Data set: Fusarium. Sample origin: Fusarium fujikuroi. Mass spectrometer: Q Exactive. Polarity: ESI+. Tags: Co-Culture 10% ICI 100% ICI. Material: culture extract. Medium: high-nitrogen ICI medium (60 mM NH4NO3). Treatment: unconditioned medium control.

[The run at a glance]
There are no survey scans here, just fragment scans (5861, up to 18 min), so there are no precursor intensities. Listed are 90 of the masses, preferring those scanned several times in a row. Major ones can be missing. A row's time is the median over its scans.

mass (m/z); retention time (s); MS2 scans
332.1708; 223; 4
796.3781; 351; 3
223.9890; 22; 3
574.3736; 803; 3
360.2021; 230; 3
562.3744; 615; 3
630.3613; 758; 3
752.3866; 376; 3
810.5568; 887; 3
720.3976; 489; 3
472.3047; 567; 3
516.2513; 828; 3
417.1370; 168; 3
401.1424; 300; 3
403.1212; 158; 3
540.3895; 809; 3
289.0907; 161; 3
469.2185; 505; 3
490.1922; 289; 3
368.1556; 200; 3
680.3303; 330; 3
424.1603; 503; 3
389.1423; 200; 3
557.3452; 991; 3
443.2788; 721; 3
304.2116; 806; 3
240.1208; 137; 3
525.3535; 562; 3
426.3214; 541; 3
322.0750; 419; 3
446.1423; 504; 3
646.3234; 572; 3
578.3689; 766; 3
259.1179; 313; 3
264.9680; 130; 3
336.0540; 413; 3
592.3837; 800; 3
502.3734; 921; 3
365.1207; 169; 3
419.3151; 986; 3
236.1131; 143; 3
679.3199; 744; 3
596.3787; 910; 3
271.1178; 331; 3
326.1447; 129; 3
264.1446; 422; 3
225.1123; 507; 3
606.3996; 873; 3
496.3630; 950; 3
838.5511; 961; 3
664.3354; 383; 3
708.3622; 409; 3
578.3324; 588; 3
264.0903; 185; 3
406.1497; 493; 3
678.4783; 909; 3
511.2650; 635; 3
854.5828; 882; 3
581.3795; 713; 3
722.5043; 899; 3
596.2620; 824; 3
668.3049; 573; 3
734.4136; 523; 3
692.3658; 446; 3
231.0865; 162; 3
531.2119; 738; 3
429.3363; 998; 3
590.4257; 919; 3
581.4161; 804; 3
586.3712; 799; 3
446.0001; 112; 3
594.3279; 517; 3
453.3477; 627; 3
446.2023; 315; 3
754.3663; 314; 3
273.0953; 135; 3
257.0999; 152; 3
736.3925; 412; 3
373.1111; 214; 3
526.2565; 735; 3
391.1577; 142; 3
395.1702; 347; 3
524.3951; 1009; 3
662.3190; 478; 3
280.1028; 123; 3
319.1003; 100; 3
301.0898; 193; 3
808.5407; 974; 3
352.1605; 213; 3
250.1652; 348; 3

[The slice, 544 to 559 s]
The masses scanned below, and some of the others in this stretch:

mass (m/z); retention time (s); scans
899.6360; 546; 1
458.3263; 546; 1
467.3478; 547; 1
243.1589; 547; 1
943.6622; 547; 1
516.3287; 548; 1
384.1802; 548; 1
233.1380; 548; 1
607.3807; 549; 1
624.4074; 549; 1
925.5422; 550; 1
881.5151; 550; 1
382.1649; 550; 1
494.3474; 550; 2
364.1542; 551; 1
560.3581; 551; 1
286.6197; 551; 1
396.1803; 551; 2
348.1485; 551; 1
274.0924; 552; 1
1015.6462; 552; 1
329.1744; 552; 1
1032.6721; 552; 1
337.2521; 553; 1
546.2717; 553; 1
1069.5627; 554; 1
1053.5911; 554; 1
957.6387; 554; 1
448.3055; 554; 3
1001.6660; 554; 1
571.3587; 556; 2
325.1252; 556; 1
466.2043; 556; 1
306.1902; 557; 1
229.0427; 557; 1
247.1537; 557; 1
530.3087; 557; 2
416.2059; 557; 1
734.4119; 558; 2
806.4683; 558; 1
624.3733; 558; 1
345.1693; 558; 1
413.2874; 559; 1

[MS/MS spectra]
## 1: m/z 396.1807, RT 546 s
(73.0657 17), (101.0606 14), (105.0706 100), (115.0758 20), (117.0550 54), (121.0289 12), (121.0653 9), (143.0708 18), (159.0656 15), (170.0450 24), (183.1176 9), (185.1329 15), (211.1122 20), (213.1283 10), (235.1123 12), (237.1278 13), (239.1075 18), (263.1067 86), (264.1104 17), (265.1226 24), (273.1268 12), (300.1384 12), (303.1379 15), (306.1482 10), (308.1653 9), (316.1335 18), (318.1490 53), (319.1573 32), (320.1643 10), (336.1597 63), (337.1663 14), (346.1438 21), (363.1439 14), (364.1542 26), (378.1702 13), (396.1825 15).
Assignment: Ion formula C23H26NO5+; adduct and structure open. Estimated probability 1.00.
Annotated peaks:
73.0657 C4H9O+
101.0606 C5H9O2+
105.0706 C8H9+
115.0758 C6H11O2+
117.0550 C5H9O3+
121.0289 C7H5O2+
121.0653 C8H9O+
159.0656 C7H11O4+
170.0450 C7H8NO4+
183.1176 C14H15+
185.1329 C14H17+
211.1122 C15H15O+
213.1283 C15H17O+
235.1123 C17H15O+
237.1278 C17H17O+
239.1075 C16H15O2+
263.1067 C18H15O2+
265.1226 C18H17O2+
273.1268 C20H17O+
300.1384 C21H18NO+
303.1379 C21H19O2+ (loss of C2H7NO3)
306.1482 C20H20NO2+ (loss of C3H6O3)
308.1653 C20H22NO2+ (loss of C3H4O3)
316.1335 C21H18NO2+
318.1490 C21H20NO2+ (loss of C2H6O3)
319.1573 C21H21NO2+•
320.1643 C21H22NO2+ (loss of C2H4O3)
336.1597 C21H22NO3+ (loss of C2H4O2)
346.1438 C22H20NO3+
364.1542 C22H22NO4+ (loss of CH4O)
378.1702 C23H24NO4+ (loss of H2O)
396.1825 precursor

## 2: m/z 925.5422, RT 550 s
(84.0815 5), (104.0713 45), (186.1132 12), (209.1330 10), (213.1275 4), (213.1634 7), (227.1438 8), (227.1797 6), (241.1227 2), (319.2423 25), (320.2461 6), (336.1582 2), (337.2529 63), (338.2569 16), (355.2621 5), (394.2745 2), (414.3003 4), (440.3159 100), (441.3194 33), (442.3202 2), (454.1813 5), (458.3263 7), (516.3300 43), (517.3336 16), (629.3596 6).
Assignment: Low-mass fragments fit 104.0713 C4H10NO2+, 84.0815 C5H10N+. Formula: undetermined. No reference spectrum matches.

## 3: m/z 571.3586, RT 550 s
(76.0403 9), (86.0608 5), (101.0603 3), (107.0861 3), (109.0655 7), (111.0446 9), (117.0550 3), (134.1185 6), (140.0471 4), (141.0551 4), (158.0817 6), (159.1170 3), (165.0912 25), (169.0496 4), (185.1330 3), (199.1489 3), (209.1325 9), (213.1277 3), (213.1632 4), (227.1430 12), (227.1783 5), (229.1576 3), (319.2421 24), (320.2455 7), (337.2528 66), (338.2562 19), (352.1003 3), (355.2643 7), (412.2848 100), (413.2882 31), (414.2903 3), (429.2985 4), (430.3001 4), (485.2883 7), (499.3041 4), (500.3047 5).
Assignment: Ion formula probably C29H51N2O9+.

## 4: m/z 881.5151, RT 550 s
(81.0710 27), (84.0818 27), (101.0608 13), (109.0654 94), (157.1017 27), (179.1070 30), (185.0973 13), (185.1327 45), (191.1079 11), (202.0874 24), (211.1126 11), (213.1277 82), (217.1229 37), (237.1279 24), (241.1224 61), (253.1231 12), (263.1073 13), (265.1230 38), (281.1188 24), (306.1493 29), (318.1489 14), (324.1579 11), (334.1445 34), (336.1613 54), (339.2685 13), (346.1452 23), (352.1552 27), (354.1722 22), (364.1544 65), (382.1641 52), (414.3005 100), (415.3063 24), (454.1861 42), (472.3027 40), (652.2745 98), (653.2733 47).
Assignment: Low-mass fragments fit 157.1017 C12H13+, 109.0654 C7H9O+, 84.0818 C5H10N+. Possible markers: 84.0818 (lysine or pipecolate immonium). Formula: undetermined. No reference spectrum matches.

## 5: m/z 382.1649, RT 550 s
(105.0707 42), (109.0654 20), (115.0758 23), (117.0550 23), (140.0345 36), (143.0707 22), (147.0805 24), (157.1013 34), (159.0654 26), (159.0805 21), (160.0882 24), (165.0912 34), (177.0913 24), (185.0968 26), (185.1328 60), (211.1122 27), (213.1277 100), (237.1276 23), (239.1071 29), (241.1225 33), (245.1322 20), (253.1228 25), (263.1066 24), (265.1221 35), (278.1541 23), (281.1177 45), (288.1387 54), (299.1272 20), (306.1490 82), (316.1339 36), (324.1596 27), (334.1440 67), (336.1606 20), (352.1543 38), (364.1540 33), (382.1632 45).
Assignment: Ion formula C22H24NO5+; adduct and structure open. Estimated probability 1.00.
Annotated peaks:
105.0707 C8H9+
109.0654 C7H9O+
115.0758 C6H11O2+
117.0550 C5H9O3+
140.0345 C6H6NO3+
147.0805 C10H11O+
157.1013 C12H13+
159.0654 C7H11O4+
159.0805 C11H11O+
160.0882 C11H12O+•
165.0912 C10H13O2+
177.0913 C11H13O2+
185.0968 C13H13O+
185.1328 C14H17+
211.1122 C15H15O+
213.1277 C15H17O+
237.1276 C17H17O+
239.1071 C16H15O2+
241.1225 C16H17O2+
245.1322 C19H17+
253.1228 C17H17O2+
263.1066 C18H15O2+
265.1221 C18H17O2+
278.1541 C19H20NO+
281.1177 C18H17O3+
288.1387 C20H18NO+ (loss of C2H6O4)
299.1272 C18H19O4+ (loss of C4H5NO)
306.1490 C20H20NO2+ (loss of C2H4O3)
316.1339 C21H18NO2+
324.1596 C20H22NO3+ (loss of C2H2O2)
334.1440 C21H20NO3+ (loss of CH4O2)
336.1606 C21H22NO3+ (loss of CH2O2)
352.1543 C21H22NO4+ (loss of CH2O)
364.1540 C22H22NO4+ (loss of H2O)
382.1632 precursor

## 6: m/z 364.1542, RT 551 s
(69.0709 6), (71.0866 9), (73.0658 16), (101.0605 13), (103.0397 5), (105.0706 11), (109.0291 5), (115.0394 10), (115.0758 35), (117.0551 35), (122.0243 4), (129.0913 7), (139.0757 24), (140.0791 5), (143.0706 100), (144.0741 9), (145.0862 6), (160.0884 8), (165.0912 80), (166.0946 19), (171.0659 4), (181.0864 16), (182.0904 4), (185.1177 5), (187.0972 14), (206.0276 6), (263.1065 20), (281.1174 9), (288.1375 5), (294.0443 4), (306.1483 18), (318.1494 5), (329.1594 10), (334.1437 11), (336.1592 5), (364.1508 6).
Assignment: Ion formula C22H22NO4+; adduct and structure open. A better scan would help confirm this. Estimated probability 0.92.
Annotated peaks:
69.0709 C5H9+
71.0866 C5H11+
73.0658 C4H9O+
101.0605 C5H9O2+
103.0397 C4H7O3+
105.0706 C8H9+
109.0291 C6H5O2+
115.0394 C5H7O3+
115.0758 C6H11O2+
117.0551 C5H9O3+
122.0243 C6H4NO2+
129.0913 C7H13O2+
139.0757 C8H11O2+
145.0862 C7H13O3+
165.0912 C10H13O2+
171.0659 C8H11O4+
181.0864 C10H13O3+
187.0972 C9H15O4+
263.1065 C18H15O2+
281.1174 C18H17O3+ (loss of C4H5NO)
306.1483 C20H20NO2+ (loss of C2H2O2)
318.1494 C21H20NO2+ (loss of CH2O2)
334.1437 C21H20NO3+ (loss of CH2O)
336.1592 C21H22NO3+ (loss of CO)

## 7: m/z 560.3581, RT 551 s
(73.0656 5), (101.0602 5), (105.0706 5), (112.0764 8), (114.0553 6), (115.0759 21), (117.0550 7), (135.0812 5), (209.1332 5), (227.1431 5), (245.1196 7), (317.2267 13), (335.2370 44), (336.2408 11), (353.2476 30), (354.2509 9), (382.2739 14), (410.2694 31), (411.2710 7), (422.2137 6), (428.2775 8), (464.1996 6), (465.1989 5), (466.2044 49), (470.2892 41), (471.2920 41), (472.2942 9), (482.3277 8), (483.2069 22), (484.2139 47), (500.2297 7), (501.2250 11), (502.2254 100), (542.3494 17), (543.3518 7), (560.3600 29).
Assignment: Mass differences fit H2O to 542.3494. Low-mass fragments fit 117.0550 C5H9O3+, 115.0759 C6H11O2+, 114.0553 C5H8NO2+, 112.0764 C6H10NO+, 105.0706 C8H9+. Formula: undetermined. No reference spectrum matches.

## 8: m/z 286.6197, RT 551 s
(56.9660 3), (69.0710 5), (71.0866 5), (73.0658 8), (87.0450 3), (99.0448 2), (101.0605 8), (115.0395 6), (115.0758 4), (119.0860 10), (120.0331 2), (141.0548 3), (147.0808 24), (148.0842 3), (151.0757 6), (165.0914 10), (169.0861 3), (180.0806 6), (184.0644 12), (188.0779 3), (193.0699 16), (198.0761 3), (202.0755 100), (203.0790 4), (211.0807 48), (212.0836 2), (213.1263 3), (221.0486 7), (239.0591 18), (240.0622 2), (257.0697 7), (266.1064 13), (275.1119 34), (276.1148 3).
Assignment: Formula: undetermined. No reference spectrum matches.

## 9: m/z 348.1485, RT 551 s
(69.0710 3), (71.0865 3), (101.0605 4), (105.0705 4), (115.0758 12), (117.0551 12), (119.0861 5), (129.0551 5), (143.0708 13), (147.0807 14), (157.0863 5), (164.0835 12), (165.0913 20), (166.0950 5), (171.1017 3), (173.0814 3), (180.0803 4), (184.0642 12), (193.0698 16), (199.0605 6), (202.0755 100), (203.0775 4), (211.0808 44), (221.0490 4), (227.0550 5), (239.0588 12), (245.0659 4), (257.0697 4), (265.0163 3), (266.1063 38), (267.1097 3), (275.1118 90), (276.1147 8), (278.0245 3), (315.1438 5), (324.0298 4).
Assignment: Low-mass fragments fit 157.0863 C8H13O3+, 119.0861 C9H11+, 117.0551 C5H9O3+, 115.0758 C6H11O2+. Formula: undetermined. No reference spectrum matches.

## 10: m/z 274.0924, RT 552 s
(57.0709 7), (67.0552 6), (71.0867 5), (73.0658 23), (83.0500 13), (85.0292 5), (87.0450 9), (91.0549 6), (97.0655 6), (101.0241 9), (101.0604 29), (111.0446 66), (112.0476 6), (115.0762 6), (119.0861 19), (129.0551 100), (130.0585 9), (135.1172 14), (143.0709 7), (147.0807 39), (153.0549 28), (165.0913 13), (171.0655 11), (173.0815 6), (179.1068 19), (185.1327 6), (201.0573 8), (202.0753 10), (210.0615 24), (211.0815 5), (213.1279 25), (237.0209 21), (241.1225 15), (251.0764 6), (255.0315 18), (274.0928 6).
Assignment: Tentative formulas, best first: C11H16NO7+, score 0.69. If right, neutral C11H15NO7, [M+H]+. Assuming C11H16NO7+: fragment formulas: 210.0615 C6H12NO7+, 173.0815 C8H13O4+, 171.0655 C8H11O4+, 165.0913 C10H13O2+, 153.0549 C8H9O3+, 147.0807 C10H11O+, 129.0551 C6H9O3+, 119.0861 C9H11+, 115.0762 C6H11O2+, 111.0446 C6H7O2+, 101.0604 C5H9O2+, 101.0241 C4H5O3+, 97.0655 C6H9O+, 91.0549 C7H7+, 87.0450 C4H7O2+, 85.0292 C4H5O2+, 83.0500 C5H7O+, 73.0658 C4H9O+, 71.0867 C5H11+, 67.0552 C5H7+, 57.0709 C4H9+. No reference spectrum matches.

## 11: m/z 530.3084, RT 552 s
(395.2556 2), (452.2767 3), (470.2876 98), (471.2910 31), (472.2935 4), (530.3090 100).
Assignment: Likely formula C28H45NO7 ([M+Na]+, ion C28H45NNaO7+). Estimated probability 0.98. Class: Steroids and steroid derivatives.
Annotated peaks:
470.2876 C26H41NNaO5+ (loss of C2H4O2)
530.3090 precursor

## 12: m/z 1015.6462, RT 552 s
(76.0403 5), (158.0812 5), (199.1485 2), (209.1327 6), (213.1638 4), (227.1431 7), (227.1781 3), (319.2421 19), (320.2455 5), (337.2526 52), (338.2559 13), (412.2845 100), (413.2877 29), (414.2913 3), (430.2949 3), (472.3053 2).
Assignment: Ion formula probably C56H91N2O14+. Estimated probability 0.82. Class: Steroids and steroid derivatives.
Annotated peaks:
76.0403 C2H6NO2+
158.0812 C7H12NO3+
209.1327 C16H17+
227.1431 C16H19O+
319.2421 C24H31+
337.2526 C24H33O+
412.2845 C26H38NO3+
Candidates for C28H45NO7 [2M+H]+, with the chance of each:
CC(=O)OC1CCC2(C)C(C1)CC(O)C1C2CC(O)C2(C)C(C(C)CCC(=O)NCC(=O)O)CCC12 (in silico) (0.07)
CC(=O)OC1CC2CC(O)CCC2(C)C2CC(O)C3(C)C(C(C)CCC(=O)NCC(=O)O)CCC3C12 (in silico) (0.05)
CC(=O)OC1CC2C(C(O)CC3CC(O)CCC32C)C2CCC(C(C)CCC(=O)NCC(=O)O)C12C (in silico) (0.03)
something else (0.85)

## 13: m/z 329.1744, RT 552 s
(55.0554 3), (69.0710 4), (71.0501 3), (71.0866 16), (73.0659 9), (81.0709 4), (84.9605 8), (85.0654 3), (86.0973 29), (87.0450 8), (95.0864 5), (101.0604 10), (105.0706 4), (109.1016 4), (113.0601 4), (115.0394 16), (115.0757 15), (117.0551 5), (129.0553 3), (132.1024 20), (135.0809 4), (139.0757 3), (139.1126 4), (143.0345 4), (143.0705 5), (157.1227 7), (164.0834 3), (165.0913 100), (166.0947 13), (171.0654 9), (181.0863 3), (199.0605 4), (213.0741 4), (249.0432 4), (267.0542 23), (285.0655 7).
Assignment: The ion at 165.0913 would be the monomer if this is a proton-bound dimer. Low-mass fragments fit 157.1227 C9H17O2+, 132.1024 C6H14NO2+, 115.0757 C6H11O2+, 115.0394 C5H7O3+, 101.0604 C5H9O2+, 95.0864 C7H11+, 87.0450 C4H7O2+, 86.0973 C5H12N+. Possible markers: 86.0973 (leucine or isoleucine immonium). Formula: undetermined. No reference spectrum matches.

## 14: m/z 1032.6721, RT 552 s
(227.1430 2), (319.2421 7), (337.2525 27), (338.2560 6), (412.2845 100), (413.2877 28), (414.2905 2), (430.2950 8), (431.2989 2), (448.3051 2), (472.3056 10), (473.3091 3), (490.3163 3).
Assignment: Likely formula C28H45NO7 ([2M+NH4]+, ion C56H94N3O14+). This ion alone may not settle the call. Estimated probability 0.85.
Annotated peaks:
319.2421 C24H31+
337.2525 C24H33O+
412.2845 C26H38NO3+
430.2950 C26H40NO4+
472.3056 C28H42NO5+

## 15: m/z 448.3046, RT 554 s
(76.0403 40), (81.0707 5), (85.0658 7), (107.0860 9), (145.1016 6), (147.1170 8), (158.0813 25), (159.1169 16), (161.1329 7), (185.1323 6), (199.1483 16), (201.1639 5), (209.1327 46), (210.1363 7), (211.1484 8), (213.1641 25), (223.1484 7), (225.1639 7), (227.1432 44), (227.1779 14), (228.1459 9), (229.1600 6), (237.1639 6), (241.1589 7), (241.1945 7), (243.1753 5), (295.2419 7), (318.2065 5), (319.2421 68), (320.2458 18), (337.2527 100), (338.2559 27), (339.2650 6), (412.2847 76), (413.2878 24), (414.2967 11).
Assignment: [M+H-H2O]+ of glycocholic acid (C26H43NO6); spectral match. CC(CCC(=O)NCC(=O)O)C1CCC2C3C(O)CC4CC(O)CCC4(C)C3CC(O)C12C.
Annotated peaks:
145.1016 C11H13+
147.1170 C11H15+
158.0813 C7H12NO3+ from *C(C)CCC(=O)NCC(=O)O
159.1169 C12H15+
161.1329 C12H17+
185.1323 C14H17+
199.1483 C15H19+
201.1639 C15H21+
209.1327 C16H17+
211.1484 C16H19+
213.1641 C16H21+
223.1484 C17H19+
225.1639 C17H21+
227.1432 C16H19O+
229.1600 C16H21O+
237.1639 C18H21+
241.1589 C17H21O+
241.1945 C18H25+
243.1753 C17H23O+
295.2419 C22H31+
319.2421 C24H31+
337.2527 C24H33O+
412.2847 C26H38NO3+ (loss of 2 H2O)

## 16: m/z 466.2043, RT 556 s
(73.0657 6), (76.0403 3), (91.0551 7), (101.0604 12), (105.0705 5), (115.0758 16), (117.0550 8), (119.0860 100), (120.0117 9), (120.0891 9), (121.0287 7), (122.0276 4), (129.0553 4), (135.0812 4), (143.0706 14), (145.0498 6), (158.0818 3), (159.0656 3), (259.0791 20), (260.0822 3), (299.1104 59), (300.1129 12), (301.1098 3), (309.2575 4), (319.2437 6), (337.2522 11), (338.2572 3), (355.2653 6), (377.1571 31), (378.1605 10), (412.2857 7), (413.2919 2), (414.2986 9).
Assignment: Low-mass fragments fit 119.0860 C9H11+, 117.0550 C5H9O3+, 115.0758 C6H11O2+, 101.0604 C5H9O2+, 91.0551 C7H7+, 73.0657 C4H9O+. Formula: undetermined. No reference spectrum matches.

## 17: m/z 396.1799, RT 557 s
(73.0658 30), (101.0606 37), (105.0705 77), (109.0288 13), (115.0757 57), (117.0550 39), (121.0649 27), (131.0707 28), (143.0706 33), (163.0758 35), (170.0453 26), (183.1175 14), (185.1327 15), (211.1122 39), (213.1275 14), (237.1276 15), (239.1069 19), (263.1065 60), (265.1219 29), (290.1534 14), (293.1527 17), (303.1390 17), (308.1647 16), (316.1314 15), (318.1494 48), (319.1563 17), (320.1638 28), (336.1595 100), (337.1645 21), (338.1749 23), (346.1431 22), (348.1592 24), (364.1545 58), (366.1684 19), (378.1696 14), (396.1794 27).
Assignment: Ion formula C23H26NO5+; adduct and structure open. Estimated probability 1.00.
Annotated peaks:
73.0658 C4H9O+
101.0606 C5H9O2+
105.0705 C8H9+
109.0288 C6H5O2+
115.0757 C6H11O2+
117.0550 C5H9O3+
121.0649 C8H9O+
131.0707 C6H11O3+
163.0758 C10H11O2+
170.0453 C7H8NO4+
183.1175 C14H15+
185.1327 C14H17+
211.1122 C15H15O+
213.1275 C15H17O+
237.1276 C17H17O+
239.1069 C16H15O2+
263.1065 C18H15O2+
265.1219 C18H17O2+
290.1534 C20H20NO+
303.1390 C21H19O2+ (loss of C2H7NO3)
308.1647 C20H22NO2+ (loss of C3H4O3)
316.1314 C18H20O5+•
318.1494 C21H20NO2+ (loss of C2H6O3)
319.1563 C18H23O5+ (loss of C5H3N)
320.1638 C21H22NO2+ (loss of C2H4O3)
336.1595 C21H22NO3+ (loss of C2H4O2)
338.1749 C21H24NO3+ (loss of C2H2O2)
346.1431 C22H20NO3+
348.1592 C22H22NO3+ (loss of CH4O2)
364.1545 C22H22NO4+ (loss of CH4O)
378.1696 C23H24NO4+ (loss of H2O)
396.1794 precursor

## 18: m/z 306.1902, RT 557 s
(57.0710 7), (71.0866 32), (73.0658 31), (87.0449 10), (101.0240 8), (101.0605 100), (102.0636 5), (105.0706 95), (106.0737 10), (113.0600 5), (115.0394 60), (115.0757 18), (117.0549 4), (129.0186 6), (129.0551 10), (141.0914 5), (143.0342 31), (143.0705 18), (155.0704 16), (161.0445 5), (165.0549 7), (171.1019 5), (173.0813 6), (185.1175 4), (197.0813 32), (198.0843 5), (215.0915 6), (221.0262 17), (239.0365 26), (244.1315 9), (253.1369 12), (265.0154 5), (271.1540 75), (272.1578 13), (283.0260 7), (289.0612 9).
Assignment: Likely formula C14H24O6 ([M+NH4]+, ion C14H28NO6+). Estimated probability 0.94.
Annotated peaks:
57.0710 C4H9+
71.0866 C5H11+
73.0658 C4H9O+
87.0449 C4H7O2+
101.0240 C4H5O3+
101.0605 C5H9O2+
105.0706 C8H9+
113.0600 C6H9O2+
115.0394 C5H7O3+
115.0757 C6H11O2+
129.0186 C5H5O4+
129.0551 C6H9O3+
141.0914 C8H13O2+
143.0342 C6H7O4+
155.0704 C8H11O3+
161.0445 C6H9O5+
165.0549 C9H9O3+
171.1019 C9H15O3+
173.0813 C8H13O4+
185.1175 C10H17O3+
271.1540 C14H23O5+ (loss of H2O + NH3)

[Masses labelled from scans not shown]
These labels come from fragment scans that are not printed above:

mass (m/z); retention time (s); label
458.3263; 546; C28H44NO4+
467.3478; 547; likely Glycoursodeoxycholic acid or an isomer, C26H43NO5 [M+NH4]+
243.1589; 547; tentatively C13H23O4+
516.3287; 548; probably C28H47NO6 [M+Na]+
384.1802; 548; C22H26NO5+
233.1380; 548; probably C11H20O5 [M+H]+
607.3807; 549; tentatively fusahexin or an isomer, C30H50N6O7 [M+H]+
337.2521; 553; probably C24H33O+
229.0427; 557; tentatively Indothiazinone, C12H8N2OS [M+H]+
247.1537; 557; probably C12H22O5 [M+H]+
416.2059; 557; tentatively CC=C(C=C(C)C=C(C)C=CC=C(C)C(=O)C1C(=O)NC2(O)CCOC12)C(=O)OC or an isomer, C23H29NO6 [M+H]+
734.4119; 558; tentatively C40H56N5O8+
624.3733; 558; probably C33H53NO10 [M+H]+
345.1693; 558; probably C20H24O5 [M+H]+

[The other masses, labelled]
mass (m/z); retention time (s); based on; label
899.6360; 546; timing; probably [2M+H]+ of the molecule that gives 467.3478 (likely Glycoursodeoxycholic acid or an isomer)
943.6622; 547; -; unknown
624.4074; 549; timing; probably [M+NH4]+ of the molecule that gives 607.3807 (tentatively fusahexin or an isomer)
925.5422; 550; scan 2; unknown
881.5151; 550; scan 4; unknown
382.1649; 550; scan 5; C22H24NO5+
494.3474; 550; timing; probably [M+H]+ of the molecule that gives 516.3287 (C28H47NO6)
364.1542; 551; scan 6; probably C22H22NO4+
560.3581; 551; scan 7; unknown
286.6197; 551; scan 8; unknown
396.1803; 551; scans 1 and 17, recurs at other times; C23H26NO5+ (perhaps background, or a peak's tail)
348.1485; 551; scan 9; unknown
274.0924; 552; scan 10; unknown
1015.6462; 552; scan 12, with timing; probably [2M+H]+ of the molecule that gives 1032.6721 (C28H45NO7)
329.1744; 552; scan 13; unknown
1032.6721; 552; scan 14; probably C28H45NO7 [2M+NH4]+
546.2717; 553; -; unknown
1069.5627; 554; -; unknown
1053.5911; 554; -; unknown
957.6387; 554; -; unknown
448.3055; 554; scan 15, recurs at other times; putatively glycocholic acid, C26H43NO6 [M+H-H2O]+ (perhaps background, or a peak's tail)
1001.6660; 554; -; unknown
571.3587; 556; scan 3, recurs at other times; tentatively C29H51N2O9+ (perhaps background, or a peak's tail)
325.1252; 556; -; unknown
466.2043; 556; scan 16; unknown
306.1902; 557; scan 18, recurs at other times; probably C14H24O6 [M+NH4]+ (perhaps background, or a peak's tail)
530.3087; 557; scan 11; probably C28H45NO7 [M+Na]+
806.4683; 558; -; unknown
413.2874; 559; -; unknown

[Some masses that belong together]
- At 547 s, 2 masses probably come from one molecule, likely Glycoursodeoxycholic acid or an isomer (C26H43NO5): 467.3478 [M+NH4]+ and 899.6360 [2M+H]+.
- At 548 s, 2 masses probably come from one molecule, C28H47NO6: 516.3287 [M+Na]+ and 494.3474 [M+H]+.
- At 549 s, 2 masses probably come from one molecule, tentatively fusahexin or an isomer (C30H50N6O7): 607.3807 [M+H]+ and 624.4074 [M+NH4]+.
- At 552 s, 2 masses probably come from one molecule, C28H45NO7: 1032.6721 [2M+NH4]+ and 1015.6462 [2M+H]+.